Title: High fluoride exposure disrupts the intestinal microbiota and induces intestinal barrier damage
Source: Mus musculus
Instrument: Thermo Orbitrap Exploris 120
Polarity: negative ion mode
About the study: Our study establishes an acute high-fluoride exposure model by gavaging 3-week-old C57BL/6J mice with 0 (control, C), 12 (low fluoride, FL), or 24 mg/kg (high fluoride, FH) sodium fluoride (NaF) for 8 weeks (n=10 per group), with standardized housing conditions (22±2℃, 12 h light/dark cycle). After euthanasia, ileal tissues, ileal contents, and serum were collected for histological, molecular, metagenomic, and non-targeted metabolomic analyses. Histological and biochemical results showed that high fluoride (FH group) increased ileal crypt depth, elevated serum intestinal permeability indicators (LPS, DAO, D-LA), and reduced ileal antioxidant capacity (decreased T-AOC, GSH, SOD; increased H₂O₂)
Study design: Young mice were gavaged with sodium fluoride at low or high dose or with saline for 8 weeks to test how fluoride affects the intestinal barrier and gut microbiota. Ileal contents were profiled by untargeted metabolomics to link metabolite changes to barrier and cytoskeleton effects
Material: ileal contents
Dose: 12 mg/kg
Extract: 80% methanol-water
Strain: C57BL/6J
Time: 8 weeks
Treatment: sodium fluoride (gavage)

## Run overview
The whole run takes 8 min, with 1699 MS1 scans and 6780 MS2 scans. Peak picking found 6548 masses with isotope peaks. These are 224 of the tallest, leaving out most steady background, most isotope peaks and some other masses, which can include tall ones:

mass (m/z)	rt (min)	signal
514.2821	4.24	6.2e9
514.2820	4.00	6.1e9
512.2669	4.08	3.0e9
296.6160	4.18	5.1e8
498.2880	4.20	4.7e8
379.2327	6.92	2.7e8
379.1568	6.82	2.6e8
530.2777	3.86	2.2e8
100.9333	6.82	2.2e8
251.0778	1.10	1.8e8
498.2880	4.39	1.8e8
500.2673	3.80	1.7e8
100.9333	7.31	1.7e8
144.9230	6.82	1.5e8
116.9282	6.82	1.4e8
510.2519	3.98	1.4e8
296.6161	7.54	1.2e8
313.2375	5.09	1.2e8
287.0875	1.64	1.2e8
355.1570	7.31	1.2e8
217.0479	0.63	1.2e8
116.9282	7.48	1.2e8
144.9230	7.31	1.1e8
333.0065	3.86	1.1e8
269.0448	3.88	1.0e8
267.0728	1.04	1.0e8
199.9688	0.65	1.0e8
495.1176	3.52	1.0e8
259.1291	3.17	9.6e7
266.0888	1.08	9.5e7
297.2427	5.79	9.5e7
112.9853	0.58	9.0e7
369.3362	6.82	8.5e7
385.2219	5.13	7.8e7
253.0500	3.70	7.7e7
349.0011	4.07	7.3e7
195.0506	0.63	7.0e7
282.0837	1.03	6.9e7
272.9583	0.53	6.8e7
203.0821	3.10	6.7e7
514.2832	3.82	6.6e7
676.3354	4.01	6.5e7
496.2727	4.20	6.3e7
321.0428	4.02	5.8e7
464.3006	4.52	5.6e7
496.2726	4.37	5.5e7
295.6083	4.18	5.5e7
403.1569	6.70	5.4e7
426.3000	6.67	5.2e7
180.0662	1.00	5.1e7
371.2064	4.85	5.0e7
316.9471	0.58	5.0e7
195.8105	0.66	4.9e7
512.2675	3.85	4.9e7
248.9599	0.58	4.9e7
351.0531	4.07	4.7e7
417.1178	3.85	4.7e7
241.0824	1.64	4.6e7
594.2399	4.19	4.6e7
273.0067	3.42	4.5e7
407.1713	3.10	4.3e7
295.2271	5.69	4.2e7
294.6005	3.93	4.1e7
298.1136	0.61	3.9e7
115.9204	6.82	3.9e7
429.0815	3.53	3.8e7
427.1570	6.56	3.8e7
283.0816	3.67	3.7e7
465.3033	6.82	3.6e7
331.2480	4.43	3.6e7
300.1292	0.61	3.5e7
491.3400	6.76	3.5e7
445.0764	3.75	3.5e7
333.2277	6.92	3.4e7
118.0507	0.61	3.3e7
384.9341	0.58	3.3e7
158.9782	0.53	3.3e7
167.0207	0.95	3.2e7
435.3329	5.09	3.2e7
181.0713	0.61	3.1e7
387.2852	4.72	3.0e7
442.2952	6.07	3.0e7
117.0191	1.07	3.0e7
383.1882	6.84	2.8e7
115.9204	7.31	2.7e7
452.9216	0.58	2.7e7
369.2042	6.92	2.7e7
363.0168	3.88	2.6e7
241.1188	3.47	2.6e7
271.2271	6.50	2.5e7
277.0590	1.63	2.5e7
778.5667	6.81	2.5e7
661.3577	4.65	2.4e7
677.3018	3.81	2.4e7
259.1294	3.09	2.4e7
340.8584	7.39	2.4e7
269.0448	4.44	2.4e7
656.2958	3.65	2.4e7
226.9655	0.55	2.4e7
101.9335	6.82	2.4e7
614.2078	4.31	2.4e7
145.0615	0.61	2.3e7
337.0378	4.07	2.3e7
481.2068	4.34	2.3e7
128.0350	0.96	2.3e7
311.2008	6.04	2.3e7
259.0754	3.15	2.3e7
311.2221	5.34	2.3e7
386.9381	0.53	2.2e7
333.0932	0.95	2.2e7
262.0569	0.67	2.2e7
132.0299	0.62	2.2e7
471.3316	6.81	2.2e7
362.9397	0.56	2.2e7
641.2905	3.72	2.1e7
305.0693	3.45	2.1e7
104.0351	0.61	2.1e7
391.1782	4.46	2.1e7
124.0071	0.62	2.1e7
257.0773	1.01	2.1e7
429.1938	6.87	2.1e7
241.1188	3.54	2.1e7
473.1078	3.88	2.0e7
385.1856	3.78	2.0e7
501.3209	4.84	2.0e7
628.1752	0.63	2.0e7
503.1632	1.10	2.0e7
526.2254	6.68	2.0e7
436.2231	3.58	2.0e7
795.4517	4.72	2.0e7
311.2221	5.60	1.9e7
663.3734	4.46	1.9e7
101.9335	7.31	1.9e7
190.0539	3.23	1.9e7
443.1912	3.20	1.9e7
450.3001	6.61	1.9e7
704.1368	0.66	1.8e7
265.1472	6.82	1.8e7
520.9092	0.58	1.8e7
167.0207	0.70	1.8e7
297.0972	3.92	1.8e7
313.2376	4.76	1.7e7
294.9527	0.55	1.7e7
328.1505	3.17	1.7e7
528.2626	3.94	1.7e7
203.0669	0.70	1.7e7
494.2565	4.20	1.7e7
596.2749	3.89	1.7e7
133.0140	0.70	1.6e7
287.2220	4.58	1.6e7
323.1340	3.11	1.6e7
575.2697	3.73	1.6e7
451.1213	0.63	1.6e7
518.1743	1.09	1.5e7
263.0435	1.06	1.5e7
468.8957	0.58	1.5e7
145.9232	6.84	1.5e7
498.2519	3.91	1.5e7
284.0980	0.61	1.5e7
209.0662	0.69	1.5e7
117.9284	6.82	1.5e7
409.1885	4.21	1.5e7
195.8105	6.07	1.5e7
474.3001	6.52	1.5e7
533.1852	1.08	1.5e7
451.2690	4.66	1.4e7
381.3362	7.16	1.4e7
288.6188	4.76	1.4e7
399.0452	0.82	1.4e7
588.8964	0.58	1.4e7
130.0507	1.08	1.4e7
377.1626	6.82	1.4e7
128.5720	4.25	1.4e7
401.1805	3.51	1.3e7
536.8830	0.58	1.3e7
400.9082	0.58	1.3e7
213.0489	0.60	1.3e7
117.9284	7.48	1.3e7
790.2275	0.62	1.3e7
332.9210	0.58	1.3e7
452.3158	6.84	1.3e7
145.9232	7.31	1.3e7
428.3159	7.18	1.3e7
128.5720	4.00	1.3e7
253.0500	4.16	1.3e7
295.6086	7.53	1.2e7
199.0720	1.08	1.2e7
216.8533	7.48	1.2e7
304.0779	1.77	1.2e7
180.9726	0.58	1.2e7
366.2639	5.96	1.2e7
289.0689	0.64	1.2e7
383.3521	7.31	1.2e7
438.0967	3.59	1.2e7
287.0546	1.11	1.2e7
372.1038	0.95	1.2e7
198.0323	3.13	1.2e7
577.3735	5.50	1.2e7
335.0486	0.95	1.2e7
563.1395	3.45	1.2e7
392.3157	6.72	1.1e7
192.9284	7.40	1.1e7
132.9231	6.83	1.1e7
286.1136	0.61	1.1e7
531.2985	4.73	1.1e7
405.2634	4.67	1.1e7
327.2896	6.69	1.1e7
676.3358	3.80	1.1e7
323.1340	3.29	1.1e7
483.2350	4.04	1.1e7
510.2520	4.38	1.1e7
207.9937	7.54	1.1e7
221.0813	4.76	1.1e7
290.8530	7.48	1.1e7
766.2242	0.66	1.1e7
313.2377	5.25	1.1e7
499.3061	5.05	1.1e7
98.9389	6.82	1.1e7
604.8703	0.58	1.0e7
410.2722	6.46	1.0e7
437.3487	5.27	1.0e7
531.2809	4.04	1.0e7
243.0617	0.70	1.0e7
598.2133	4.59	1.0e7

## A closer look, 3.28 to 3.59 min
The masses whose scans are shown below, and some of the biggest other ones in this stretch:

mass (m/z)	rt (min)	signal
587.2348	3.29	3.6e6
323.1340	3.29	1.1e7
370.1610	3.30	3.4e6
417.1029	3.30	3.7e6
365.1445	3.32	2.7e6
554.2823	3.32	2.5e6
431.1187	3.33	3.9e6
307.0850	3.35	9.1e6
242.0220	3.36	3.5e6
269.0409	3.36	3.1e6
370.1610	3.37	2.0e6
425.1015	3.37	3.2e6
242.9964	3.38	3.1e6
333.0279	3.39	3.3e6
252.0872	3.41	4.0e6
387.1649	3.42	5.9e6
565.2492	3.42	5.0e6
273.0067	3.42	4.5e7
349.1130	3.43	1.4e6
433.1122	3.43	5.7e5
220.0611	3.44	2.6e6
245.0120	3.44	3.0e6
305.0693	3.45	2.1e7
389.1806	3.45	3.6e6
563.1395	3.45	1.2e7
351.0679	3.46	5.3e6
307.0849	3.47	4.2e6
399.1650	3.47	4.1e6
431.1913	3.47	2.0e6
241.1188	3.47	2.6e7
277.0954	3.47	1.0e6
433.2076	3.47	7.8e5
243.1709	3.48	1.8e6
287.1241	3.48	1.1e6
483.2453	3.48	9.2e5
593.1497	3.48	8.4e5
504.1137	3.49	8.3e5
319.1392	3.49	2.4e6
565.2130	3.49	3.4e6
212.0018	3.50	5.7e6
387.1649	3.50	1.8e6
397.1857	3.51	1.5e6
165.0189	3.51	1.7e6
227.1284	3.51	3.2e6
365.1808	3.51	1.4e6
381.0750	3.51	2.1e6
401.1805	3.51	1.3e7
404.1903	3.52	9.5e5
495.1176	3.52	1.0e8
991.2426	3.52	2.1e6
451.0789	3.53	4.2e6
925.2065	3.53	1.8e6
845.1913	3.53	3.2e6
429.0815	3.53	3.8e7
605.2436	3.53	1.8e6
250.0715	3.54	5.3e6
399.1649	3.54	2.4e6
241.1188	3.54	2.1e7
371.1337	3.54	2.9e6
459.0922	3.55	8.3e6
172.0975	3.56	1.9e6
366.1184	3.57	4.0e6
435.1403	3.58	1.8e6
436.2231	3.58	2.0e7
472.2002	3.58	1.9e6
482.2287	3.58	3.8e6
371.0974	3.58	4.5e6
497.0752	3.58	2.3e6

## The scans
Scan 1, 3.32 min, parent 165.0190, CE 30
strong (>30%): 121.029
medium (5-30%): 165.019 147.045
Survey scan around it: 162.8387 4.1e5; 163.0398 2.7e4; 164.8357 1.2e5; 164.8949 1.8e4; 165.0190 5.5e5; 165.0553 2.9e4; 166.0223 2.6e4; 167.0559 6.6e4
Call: Likely formula C8H6O4 ([M-H]-, ion C8H5O4-).
Peak formulas, by exact mass:
165.019 = precursor
121.029 = C7H5O2- (loss of CO2)
Ranked candidates for C8H6O4 [M-H]-:
36% Terephthalic acid, O=C(O)c1ccc(C(=O)O)cc1
64% not listed

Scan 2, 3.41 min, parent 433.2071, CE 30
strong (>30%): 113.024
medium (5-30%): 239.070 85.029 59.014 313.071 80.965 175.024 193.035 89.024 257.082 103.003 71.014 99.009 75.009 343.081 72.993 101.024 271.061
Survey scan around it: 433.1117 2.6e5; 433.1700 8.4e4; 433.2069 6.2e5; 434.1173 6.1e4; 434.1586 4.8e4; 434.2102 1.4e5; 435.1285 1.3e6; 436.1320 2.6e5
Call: The ion is C20H33O10-.
Peak formulas, by exact mass:
193.035 = C6H9O7-
175.024 = C6H7O6-
113.024 = C5H5O3-
103.003 = C3H3O4-
101.024 = C4H5O3-
99.009 = C4H3O3-
89.024 = C3H5O3-
85.029 = C4H5O2-
75.009 = C2H3O3-
72.993 = C2HO3-
71.014 = C3H3O2-
59.014 = C2H3O2-

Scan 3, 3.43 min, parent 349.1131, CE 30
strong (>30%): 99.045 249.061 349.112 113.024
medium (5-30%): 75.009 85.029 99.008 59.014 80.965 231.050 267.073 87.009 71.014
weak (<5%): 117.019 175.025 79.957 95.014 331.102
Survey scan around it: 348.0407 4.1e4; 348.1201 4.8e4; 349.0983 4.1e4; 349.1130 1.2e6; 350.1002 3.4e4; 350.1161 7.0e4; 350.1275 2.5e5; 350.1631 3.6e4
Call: The ion is C14H21O10-.
Peak formulas, by exact mass:
349.112 = precursor
249.061 = C9H13O8-
231.050 = C9H11O7-
175.025 = C6H7O6-
117.019 = C4H5O4-
113.024 = C5H5O3-
99.045 = C5H7O2-
99.008 = C4H3O3-
87.009 = C3H3O3-
85.029 = C4H5O2-
75.009 = C2H3O3-
71.014 = C3H3O2-
59.014 = C2H3O2-

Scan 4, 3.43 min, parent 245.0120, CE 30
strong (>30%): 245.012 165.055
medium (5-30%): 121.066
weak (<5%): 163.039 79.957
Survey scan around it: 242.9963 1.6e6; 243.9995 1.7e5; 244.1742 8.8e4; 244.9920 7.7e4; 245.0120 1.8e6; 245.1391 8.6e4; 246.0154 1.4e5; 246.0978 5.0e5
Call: Likely formula C9H10O6S ([M-H]-, ion C9H9O6S-).
Peak formulas, by exact mass:
245.012 = precursor
165.055 = C9H9O3- (loss of SO3)
163.039 = C9H7O3- (loss of H2O3S)
121.066 = C8H9O-
Ranked candidates for C9H10O6S [M-H]-:
13% 2-[4-(sulfooxy)phenyl]propanoic acid, CC(C(=O)O)c1ccc(OS(=O)(=O)O)cc1
12% 3-[4-(sulfooxy)phenyl]propanoic acid, O=C(O)CCc1ccc(OS(=O)(=O)O)cc1
11% 3-(3-Hydroxyphenyl)propionic acid sulfate, O=C(O)CCc1cccc(OS(=O)(=O)O)c1
64% not listed

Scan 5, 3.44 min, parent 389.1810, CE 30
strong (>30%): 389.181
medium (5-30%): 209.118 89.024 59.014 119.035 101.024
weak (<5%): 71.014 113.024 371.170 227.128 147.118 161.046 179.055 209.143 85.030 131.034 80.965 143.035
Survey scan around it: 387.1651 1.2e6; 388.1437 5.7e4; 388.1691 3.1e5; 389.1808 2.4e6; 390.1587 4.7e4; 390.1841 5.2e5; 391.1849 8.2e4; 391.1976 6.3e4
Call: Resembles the [M-H]- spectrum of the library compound (CC1=C(COC2OC(CO)C(O)C(O)C2O)C(C(CO)C(=O)O)CC1, m/z 361.1504); the precursor differs by +C2H4. That gives C18H30O9 ([M-H]-). The formula is firmer than the structure.
Peak formulas, by exact mass:
389.181 = precursor
371.170 = C18H27O8- (loss of H2O)
227.128 = C12H19O4-
209.118 = C12H17O3-
179.055 = C6H11O6-
161.046 = C6H9O5-
147.118 = C11H15-
143.035 = C6H7O4-
131.034 = C5H7O4-
119.035 = C4H7O4-
113.024 = C5H5O3-
101.024 = C4H5O3-
89.024 = C3H5O3-
85.030 = C4H5O2-
71.014 = C3H3O2-
59.014 = C2H3O2-

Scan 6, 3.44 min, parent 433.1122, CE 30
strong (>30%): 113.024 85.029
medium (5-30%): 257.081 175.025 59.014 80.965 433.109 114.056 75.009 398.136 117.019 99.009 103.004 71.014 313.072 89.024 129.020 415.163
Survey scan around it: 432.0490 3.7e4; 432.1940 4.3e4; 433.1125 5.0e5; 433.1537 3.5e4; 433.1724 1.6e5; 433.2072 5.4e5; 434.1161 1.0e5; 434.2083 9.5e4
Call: Tentative composition C21H21O10-. The spectrum may be mixed.
Peak formulas, by exact mass:
433.109 = precursor
313.072 = C17H13O6-
257.081 = C15H13O4-
175.025 = C6H7O6-
129.020 = C5H5O4-
117.019 = C4H5O4-
113.024 = C5H5O3-
103.004 = C3H3O4-
99.009 = C4H3O3-
89.024 = C3H5O3-
85.029 = C4H5O2-
75.009 = C2H3O3-
71.014 = C3H3O2-
59.014 = C2H3O2-

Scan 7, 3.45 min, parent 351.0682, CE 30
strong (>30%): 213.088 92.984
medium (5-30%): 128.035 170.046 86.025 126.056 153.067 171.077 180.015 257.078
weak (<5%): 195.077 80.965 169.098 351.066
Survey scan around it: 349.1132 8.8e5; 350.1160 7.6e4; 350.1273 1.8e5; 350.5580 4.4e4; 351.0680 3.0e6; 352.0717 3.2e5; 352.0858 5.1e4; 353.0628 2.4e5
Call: Likely formula C12H20N2O6S2 ([M-H]-, ion C12H19N2O6S2-).
Peak formulas, by exact mass:
351.066 = precursor
213.088 = C9H13N2O4-
180.015 = C5H10NO2S2-
171.077 = C7H11N2O3-
170.046 = C7H8NO4-
153.067 = C7H9N2O2-
128.035 = C5H6NO3-
126.056 = C6H8NO2-
86.025 = C3H4NO2-

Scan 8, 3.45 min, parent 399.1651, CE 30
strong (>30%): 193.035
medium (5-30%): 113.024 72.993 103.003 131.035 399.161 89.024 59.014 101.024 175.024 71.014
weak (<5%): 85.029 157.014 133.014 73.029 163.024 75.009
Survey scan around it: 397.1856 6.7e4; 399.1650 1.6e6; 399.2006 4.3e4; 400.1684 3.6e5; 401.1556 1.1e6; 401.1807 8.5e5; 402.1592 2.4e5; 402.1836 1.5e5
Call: Likely formula C19H28O9 ([M-H]-, ion C19H27O9-).
Peak formulas, by exact mass:
399.161 = precursor
193.035 = C6H9O7-
175.024 = C6H7O6-
157.014 = C6H5O5-
133.014 = C4H5O5-
131.035 = C5H7O4-
113.024 = C5H5O3-
103.003 = C3H3O4-
101.024 = C4H5O3-
89.024 = C3H5O3-
85.029 = C4H5O2-
73.029 = C3H5O2-
72.993 = C2HO3-
71.014 = C3H3O2-
59.014 = C2H3O2-

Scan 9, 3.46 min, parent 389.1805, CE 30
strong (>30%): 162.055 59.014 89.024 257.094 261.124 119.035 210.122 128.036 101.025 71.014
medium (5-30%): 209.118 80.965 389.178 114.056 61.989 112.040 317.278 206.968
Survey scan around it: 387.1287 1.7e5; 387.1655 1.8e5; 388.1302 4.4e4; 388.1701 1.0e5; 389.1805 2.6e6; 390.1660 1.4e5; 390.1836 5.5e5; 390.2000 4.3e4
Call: Tentative composition C18H29O9-. Some main peaks are unassigned, so the spectrum may be mixed.

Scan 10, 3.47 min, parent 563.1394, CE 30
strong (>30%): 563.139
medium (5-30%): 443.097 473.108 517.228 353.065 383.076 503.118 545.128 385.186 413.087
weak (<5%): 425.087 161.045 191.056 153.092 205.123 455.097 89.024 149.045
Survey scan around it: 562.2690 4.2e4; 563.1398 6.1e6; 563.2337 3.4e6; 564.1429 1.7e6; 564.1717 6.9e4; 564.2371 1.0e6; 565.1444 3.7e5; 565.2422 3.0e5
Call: The ion is C26H27O14-.
Peak formulas, by exact mass:
563.139 = precursor
545.128 = C26H25O13- (loss of H2O)
503.118 = C24H23O12- (loss of C2H4O2)
473.108 = C23H21O11- (loss of C3H6O3)
455.097 = C23H19O10-
443.097 = C22H19O10-
425.087 = C22H17O9-
413.087 = C21H17O9-
383.076 = C20H15O8-
353.065 = C19H13O7-
205.123 = C13H17O2-
191.056 = C7H11O6-
161.045 = C6H9O5-
153.092 = C9H13O2-
149.045 = C5H9O5-
89.024 = C3H5O3-

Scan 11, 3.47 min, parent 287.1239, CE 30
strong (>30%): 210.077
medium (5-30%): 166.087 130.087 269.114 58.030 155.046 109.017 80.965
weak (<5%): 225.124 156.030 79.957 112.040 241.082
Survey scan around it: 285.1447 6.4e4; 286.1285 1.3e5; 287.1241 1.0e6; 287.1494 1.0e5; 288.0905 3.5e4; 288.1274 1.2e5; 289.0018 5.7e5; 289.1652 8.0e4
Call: The ion is C12H19N2O6-.
Peak formulas, by exact mass:
269.114 = C12H17N2O5- (loss of H2O)
225.124 = C11H17N2O3- (loss of CH2O3)
210.077 = C10H12NO4- (loss of C2H7NO2)
166.087 = C9H12NO2-
156.030 = C6H6NO4-
155.046 = C6H7N2O3-
130.087 = C6H12NO2-
112.040 = C5H6NO2-
109.017 = C5H3NO2-•
58.030 = C2H4NO-

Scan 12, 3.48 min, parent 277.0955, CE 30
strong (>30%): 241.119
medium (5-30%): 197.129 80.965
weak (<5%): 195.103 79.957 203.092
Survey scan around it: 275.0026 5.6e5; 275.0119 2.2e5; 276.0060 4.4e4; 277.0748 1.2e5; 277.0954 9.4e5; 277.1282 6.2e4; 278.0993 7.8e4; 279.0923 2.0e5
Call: Comes out with scan 11, and the two masses fit one molecule, C11H18N2O4, as [M+HCOO]- there and [M+Cl]- here. The ion is then C11H18ClN2O4-.
Peak formulas, by exact mass:
241.119 = C11H17N2O4- (loss of HCl)
197.129 = C10H17N2O2- (loss of CHClO2)
195.103 = C11H15O3- (loss of H3ClN2O)

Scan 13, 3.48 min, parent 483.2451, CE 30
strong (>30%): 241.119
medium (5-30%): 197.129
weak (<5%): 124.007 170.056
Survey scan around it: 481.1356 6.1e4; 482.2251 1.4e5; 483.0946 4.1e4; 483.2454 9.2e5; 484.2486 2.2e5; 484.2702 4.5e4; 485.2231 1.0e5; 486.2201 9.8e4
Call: Comes out with scan 12, and the two masses fit one molecule, C11H18N2O4, as [M+Cl]- there and [2M-H]- here. So this ion is probably C22H35N4O8-.
Peak formulas, by exact mass:
241.119 = C11H17N2O4-
197.129 = C10H17N2O2-

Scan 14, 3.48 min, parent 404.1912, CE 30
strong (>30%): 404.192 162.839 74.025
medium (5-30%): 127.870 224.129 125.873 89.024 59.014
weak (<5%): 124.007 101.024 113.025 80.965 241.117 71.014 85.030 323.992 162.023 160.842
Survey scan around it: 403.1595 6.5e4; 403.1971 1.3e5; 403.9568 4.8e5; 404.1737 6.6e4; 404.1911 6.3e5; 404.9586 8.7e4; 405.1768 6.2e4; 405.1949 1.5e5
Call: The ion is C18H30NO9-. A better scan would help confirm this. The spectrum may be mixed.

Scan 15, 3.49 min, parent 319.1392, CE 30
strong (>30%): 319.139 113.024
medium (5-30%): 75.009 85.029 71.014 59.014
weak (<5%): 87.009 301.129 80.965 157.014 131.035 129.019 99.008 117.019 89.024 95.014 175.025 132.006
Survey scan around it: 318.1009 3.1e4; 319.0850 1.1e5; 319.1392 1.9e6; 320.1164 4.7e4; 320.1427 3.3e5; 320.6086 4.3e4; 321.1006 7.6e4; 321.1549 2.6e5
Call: Likely formula C14H24O8 ([M-H]-, ion C14H23O8-).
Peak formulas, by exact mass:
319.139 = precursor
301.129 = C14H21O7- (loss of H2O)
175.025 = C6H7O6-
157.014 = C6H5O5-
131.035 = C5H7O4-
129.019 = C5H5O4-
117.019 = C4H5O4-
113.024 = C5H5O3-
99.008 = C4H3O3-
95.014 = C5H3O2-
89.024 = C3H5O3-
87.009 = C3H3O3-
85.029 = C4H5O2-
75.009 = C2H3O3-
71.014 = C3H3O2-
59.014 = C2H3O2-

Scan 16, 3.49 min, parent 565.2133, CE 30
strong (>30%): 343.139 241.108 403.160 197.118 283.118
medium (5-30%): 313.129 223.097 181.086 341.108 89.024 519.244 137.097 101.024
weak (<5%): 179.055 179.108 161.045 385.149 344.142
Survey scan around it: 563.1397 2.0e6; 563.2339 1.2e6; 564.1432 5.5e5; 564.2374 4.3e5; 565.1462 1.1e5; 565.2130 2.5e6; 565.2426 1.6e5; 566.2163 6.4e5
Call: The ion is C24H37O15-.
Peak formulas, by exact mass:
403.160 = C18H27O10-
343.139 = C16H23O8-
341.108 = C12H21O11-
313.129 = C15H21O7-
283.118 = C14H19O6-
241.108 = C12H17O5-
223.097 = C12H15O4-
197.118 = C11H17O3-
181.086 = C10H13O3-
179.108 = C11H15O2-
179.055 = C6H11O6-
137.097 = C9H13O-
101.024 = C4H5O3-
89.024 = C3H5O3-

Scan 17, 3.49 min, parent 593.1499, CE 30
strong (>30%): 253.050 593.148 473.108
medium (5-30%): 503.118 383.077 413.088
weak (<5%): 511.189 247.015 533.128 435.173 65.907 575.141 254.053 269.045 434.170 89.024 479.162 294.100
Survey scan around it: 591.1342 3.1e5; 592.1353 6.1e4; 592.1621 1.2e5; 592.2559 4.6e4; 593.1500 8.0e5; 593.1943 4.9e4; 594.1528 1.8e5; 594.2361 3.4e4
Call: [M-H]- of C27H30O15; a weak lead is O=c1c(-c2ccc(O)cc2)coc2c(C3OC(CO)C(O)C(O)C3O)c(O)c(C3OC(CO)C(O)C(O)C3O)c(O)c12 or something close to it.
Peak formulas, by exact mass:
593.148 = precursor
533.128 = C25H25O13- (loss of C2H4O2)
503.118 = C24H23O12- (loss of C3H6O3)
473.108 = C23H21O11-
413.088 = C21H17O9-
383.077 = C20H15O8-
253.050 = C15H9O4-
Ranked candidates for C27H30O15 [M-H]-:
13% O=c1c(-c2ccc(O)cc2)coc2c(C3OC(CO)C(O)C(O)C3O)c(O)c(C3OC(CO)C(O)C(O)C3O)c(O)c12
8% Vicenin 2, O=c1cc(-c2ccc(O)cc2)oc2c(C3OC(CO)C(O)C(O)C3O)c(O)c(C3OC(CO)C(O)C(O)C3O)c(O)c12
79% not listed

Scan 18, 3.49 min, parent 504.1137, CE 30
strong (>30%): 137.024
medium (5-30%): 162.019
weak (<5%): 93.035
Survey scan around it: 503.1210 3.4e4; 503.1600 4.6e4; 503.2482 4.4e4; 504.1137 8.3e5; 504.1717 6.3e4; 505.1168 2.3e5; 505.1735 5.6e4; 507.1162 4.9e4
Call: Tentative composition C23H22NO12-.
Peak formulas, by exact mass:
137.024 = C7H5O3-

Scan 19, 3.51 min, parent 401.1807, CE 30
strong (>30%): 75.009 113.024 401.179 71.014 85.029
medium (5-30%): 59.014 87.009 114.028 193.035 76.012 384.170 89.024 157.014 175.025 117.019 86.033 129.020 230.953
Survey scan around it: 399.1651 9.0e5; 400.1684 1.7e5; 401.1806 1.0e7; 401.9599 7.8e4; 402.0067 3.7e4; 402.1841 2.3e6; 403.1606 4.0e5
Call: Likely formula C19H30O9 ([M-H]-, ion C19H29O9-).
Peak formulas, by exact mass:
401.179 = precursor
193.035 = C6H9O7-
175.025 = C6H7O6-
157.014 = C6H5O5-
129.020 = C5H5O4-
117.019 = C4H5O4-
113.024 = C5H5O3-
89.024 = C3H5O3-
87.009 = C3H3O3-
85.029 = C4H5O2-
75.009 = C2H3O3-
71.014 = C3H3O2-
59.014 = C2H3O2-

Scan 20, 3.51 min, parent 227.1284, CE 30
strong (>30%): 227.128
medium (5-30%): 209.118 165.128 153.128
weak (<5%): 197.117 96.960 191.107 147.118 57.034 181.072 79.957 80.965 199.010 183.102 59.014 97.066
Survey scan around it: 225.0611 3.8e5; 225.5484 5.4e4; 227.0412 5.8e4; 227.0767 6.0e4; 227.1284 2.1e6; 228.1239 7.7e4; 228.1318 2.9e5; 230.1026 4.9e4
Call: The ion is C12H19O4-.
Peak formulas, by exact mass:
227.128 = precursor
209.118 = C12H17O3- (loss of H2O)
197.117 = C11H17O3- (loss of CH2O)
191.107 = C12H15O2- (loss of 2 H2O)
183.102 = C10H15O3- (loss of C2H4O)
165.128 = C11H17O- (loss of CH2O3)
153.128 = C10H17O- (loss of C2H2O3)
147.118 = C11H15- (loss of CH4O4)
97.066 = C6H9O-
59.014 = C2H3O2-
57.034 = C3H5O-

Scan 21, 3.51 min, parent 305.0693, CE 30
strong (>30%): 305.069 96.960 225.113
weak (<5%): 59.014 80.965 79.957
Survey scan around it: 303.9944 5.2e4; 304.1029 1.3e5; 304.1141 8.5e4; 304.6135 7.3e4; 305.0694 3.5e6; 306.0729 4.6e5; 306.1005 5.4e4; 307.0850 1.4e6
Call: Likely formula C12H18O7S ([M-H]-, ion C12H17O7S-).
Peak formulas, by exact mass:
305.069 = precursor
225.113 = C12H17O4- (loss of SO3)
96.960 = HO4S-
80.965 = HO3S-
59.014 = C2H3O2-

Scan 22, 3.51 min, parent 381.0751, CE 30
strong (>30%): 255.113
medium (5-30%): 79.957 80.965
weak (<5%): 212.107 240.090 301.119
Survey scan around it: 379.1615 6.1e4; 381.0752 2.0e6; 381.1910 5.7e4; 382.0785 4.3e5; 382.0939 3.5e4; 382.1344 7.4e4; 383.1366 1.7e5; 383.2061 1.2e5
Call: Formula candidates: C16H17N2O7S-, score 0.82. If right, neutral C16H18N2O7S, [M-H]-. Under C16H17N2O7S-: peaks explained: 255.113 C15H15N2O2-, 212.107 C14H14NO-, 80.965 HO3S-.

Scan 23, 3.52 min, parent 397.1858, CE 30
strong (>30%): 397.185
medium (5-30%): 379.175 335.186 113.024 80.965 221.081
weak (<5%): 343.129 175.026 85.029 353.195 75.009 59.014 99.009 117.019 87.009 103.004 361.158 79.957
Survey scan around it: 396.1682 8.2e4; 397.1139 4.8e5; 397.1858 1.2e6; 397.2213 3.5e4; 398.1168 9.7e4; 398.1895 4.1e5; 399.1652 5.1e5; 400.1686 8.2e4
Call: Likely formula C20H30O8 ([M-H]-, ion C20H29O8-).
Peak formulas, by exact mass:
397.185 = precursor
379.175 = C20H27O7- (loss of H2O)
335.186 = C19H27O5- (loss of CH2O3)
221.081 = C12H13O4-
117.019 = C4H5O4-
113.024 = C5H5O3-
103.004 = C3H3O4-
99.009 = C4H3O3-
87.009 = C3H3O3-
85.029 = C4H5O2-
75.009 = C2H3O3-
59.014 = C2H3O2-

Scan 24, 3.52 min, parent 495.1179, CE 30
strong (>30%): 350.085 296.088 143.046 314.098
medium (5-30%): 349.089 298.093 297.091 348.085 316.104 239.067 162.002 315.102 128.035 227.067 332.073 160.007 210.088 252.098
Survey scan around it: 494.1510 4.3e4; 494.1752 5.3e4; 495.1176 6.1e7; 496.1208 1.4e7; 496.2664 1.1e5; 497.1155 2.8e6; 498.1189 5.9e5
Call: Formula candidates: C20H23N4O9S-, score 0.47. Small ions: 143.046 C5H7N2O3-, 128.035 C5H6NO3-.

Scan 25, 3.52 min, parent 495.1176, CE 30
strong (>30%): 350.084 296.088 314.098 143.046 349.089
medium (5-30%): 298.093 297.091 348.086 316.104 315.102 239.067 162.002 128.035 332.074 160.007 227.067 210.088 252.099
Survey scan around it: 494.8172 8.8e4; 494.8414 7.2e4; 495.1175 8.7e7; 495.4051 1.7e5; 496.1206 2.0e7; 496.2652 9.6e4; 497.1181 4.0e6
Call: Formula candidates: C20H23N4O9S-, score 0.25. Small ions: 143.046 C5H7N2O3-, 128.035 C5H6NO3-.

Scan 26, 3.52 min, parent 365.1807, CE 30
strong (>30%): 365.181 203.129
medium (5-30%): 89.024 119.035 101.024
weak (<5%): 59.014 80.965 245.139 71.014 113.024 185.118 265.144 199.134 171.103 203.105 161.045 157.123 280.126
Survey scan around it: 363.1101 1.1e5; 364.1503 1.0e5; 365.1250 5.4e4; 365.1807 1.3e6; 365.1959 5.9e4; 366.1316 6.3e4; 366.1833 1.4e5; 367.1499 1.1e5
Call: The ion is C16H29O9-.
Peak formulas, by exact mass:
365.181 = precursor
265.144 = C15H21O4-
245.139 = C12H21O5-
203.129 = C10H19O4-
199.134 = C11H19O3-
185.118 = C10H17O3-
119.035 = C4H7O4-
113.024 = C5H5O3-
101.024 = C4H5O3-
89.024 = C3H5O3-
71.014 = C3H3O2-
59.014 = C2H3O2-

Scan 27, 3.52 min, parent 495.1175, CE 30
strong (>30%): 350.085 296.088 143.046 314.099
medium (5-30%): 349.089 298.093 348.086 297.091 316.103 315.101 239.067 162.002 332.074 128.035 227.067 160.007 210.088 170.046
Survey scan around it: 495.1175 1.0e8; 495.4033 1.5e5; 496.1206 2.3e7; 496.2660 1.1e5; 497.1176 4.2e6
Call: Small ions: 143.046 C5H7N2O3-, 128.035 C5H6NO3-.

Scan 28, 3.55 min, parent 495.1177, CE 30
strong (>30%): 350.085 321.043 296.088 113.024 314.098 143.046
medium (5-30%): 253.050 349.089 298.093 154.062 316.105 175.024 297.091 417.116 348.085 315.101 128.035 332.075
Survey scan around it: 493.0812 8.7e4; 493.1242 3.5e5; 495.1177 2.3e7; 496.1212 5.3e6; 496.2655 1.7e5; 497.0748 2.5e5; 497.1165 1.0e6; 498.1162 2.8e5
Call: Formula candidates: C20H23N4O9S-, score 0.33. Small ions: 154.062 C6H8N3O2-, 143.046 C5H7N2O3-, 128.035 C5H6NO3-, 113.024 C5H5O3-. Possible markers: 113.024 (hexuronic acid or hexose fragment).

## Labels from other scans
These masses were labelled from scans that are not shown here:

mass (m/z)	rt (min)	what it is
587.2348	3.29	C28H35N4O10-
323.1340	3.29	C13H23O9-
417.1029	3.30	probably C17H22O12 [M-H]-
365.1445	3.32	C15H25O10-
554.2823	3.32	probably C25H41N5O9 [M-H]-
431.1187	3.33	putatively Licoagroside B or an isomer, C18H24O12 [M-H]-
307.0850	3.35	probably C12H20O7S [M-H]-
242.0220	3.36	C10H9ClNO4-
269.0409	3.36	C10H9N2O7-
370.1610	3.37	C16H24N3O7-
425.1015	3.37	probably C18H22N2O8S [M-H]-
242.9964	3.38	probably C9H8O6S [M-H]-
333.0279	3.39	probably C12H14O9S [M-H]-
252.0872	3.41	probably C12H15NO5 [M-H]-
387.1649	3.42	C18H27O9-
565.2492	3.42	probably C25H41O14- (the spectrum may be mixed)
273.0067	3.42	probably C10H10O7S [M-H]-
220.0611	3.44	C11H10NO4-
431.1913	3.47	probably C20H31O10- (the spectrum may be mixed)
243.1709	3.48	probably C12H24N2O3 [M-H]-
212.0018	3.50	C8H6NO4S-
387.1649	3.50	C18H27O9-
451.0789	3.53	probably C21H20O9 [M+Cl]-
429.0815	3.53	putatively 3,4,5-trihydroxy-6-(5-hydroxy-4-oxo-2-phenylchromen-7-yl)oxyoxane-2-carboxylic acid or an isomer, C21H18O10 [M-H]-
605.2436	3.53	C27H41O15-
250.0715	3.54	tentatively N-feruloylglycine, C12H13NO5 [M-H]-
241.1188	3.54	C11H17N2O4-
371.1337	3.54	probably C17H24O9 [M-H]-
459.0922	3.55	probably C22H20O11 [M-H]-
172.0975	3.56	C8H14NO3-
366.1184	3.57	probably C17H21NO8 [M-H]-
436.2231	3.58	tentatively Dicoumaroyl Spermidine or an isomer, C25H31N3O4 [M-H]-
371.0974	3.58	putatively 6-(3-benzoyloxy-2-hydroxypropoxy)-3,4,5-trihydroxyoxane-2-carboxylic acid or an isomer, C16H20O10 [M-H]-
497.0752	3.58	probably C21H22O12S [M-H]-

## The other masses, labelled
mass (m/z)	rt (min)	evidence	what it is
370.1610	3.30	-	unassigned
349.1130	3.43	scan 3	C14H21O10-
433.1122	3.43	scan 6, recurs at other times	tentatively C21H21O10- (the spectrum may be mixed) (perhaps background, or a peak's tail)
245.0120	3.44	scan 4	probably C9H10O6S [M-H]-
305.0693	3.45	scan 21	probably C12H18O7S [M-H]-
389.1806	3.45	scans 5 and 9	probably C18H30O9 [M-H]-
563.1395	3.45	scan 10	C26H27O14-
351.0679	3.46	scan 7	probably C12H20N2O6S2 [M-H]-
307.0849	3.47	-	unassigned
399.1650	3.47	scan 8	probably C19H28O9 [M-H]-
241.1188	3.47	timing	probably [M-H]- of the molecule that gives 277.0954 (C11H18N2O4)
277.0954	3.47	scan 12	probably C11H18N2O4 [M+Cl]-
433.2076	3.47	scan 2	C20H33O10-
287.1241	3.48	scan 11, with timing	probably [M+HCOO]- of the molecule that gives 277.0954 (C11H18N2O4)
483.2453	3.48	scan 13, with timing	probably [2M-H]- of the molecule that gives 277.0954 (C11H18N2O4)
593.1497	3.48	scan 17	tentatively O=c1c(-c2ccc(O)cc2)coc2c(C3OC(CO)C(O)C(O)C3O)c(O)c(C3OC(CO)C(O)C(O)C3O)c(O)c12 or an isomer, C27H30O15 [M-H]-
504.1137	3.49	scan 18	tentatively C23H22NO12-
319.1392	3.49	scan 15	probably C14H24O8 [M-H]-
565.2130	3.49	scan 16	C24H37O15-
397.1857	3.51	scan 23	probably C20H30O8 [M-H]-
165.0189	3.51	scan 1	probably C8H6O4 [M-H]-
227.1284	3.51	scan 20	C12H19O4-
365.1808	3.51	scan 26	C16H29O9-
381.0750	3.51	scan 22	unassigned
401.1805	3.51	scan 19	probably C19H30O9 [M-H]-
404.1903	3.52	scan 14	probably C18H30NO9- (the spectrum may be mixed)
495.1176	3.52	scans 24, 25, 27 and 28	unassigned
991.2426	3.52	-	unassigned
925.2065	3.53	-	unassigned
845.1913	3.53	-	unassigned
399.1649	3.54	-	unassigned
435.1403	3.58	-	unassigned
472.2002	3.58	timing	probably [M+Cl]- of the molecule that gives 436.2231 (tentatively Dicoumaroyl Spermidine or an isomer)
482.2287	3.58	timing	probably [M+HCOO]- of the molecule that gives 436.2231 (tentatively Dicoumaroyl Spermidine or an isomer)

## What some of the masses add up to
- At 3.47 min, 4 masses probably come from one molecule, C11H18N2O4: 277.0954 [M+Cl]-, 241.1188 [M-H]-, 287.1241 [M+HCOO]- and 483.2453 [2M-H]-.
- At 3.58 min, 3 masses probably come from one molecule, tentatively Dicoumaroyl Spermidine or an isomer (C25H31N3O4): 436.2231 [M-H]-, 482.2287 [M+HCOO]- and 472.2002 [M+Cl]-.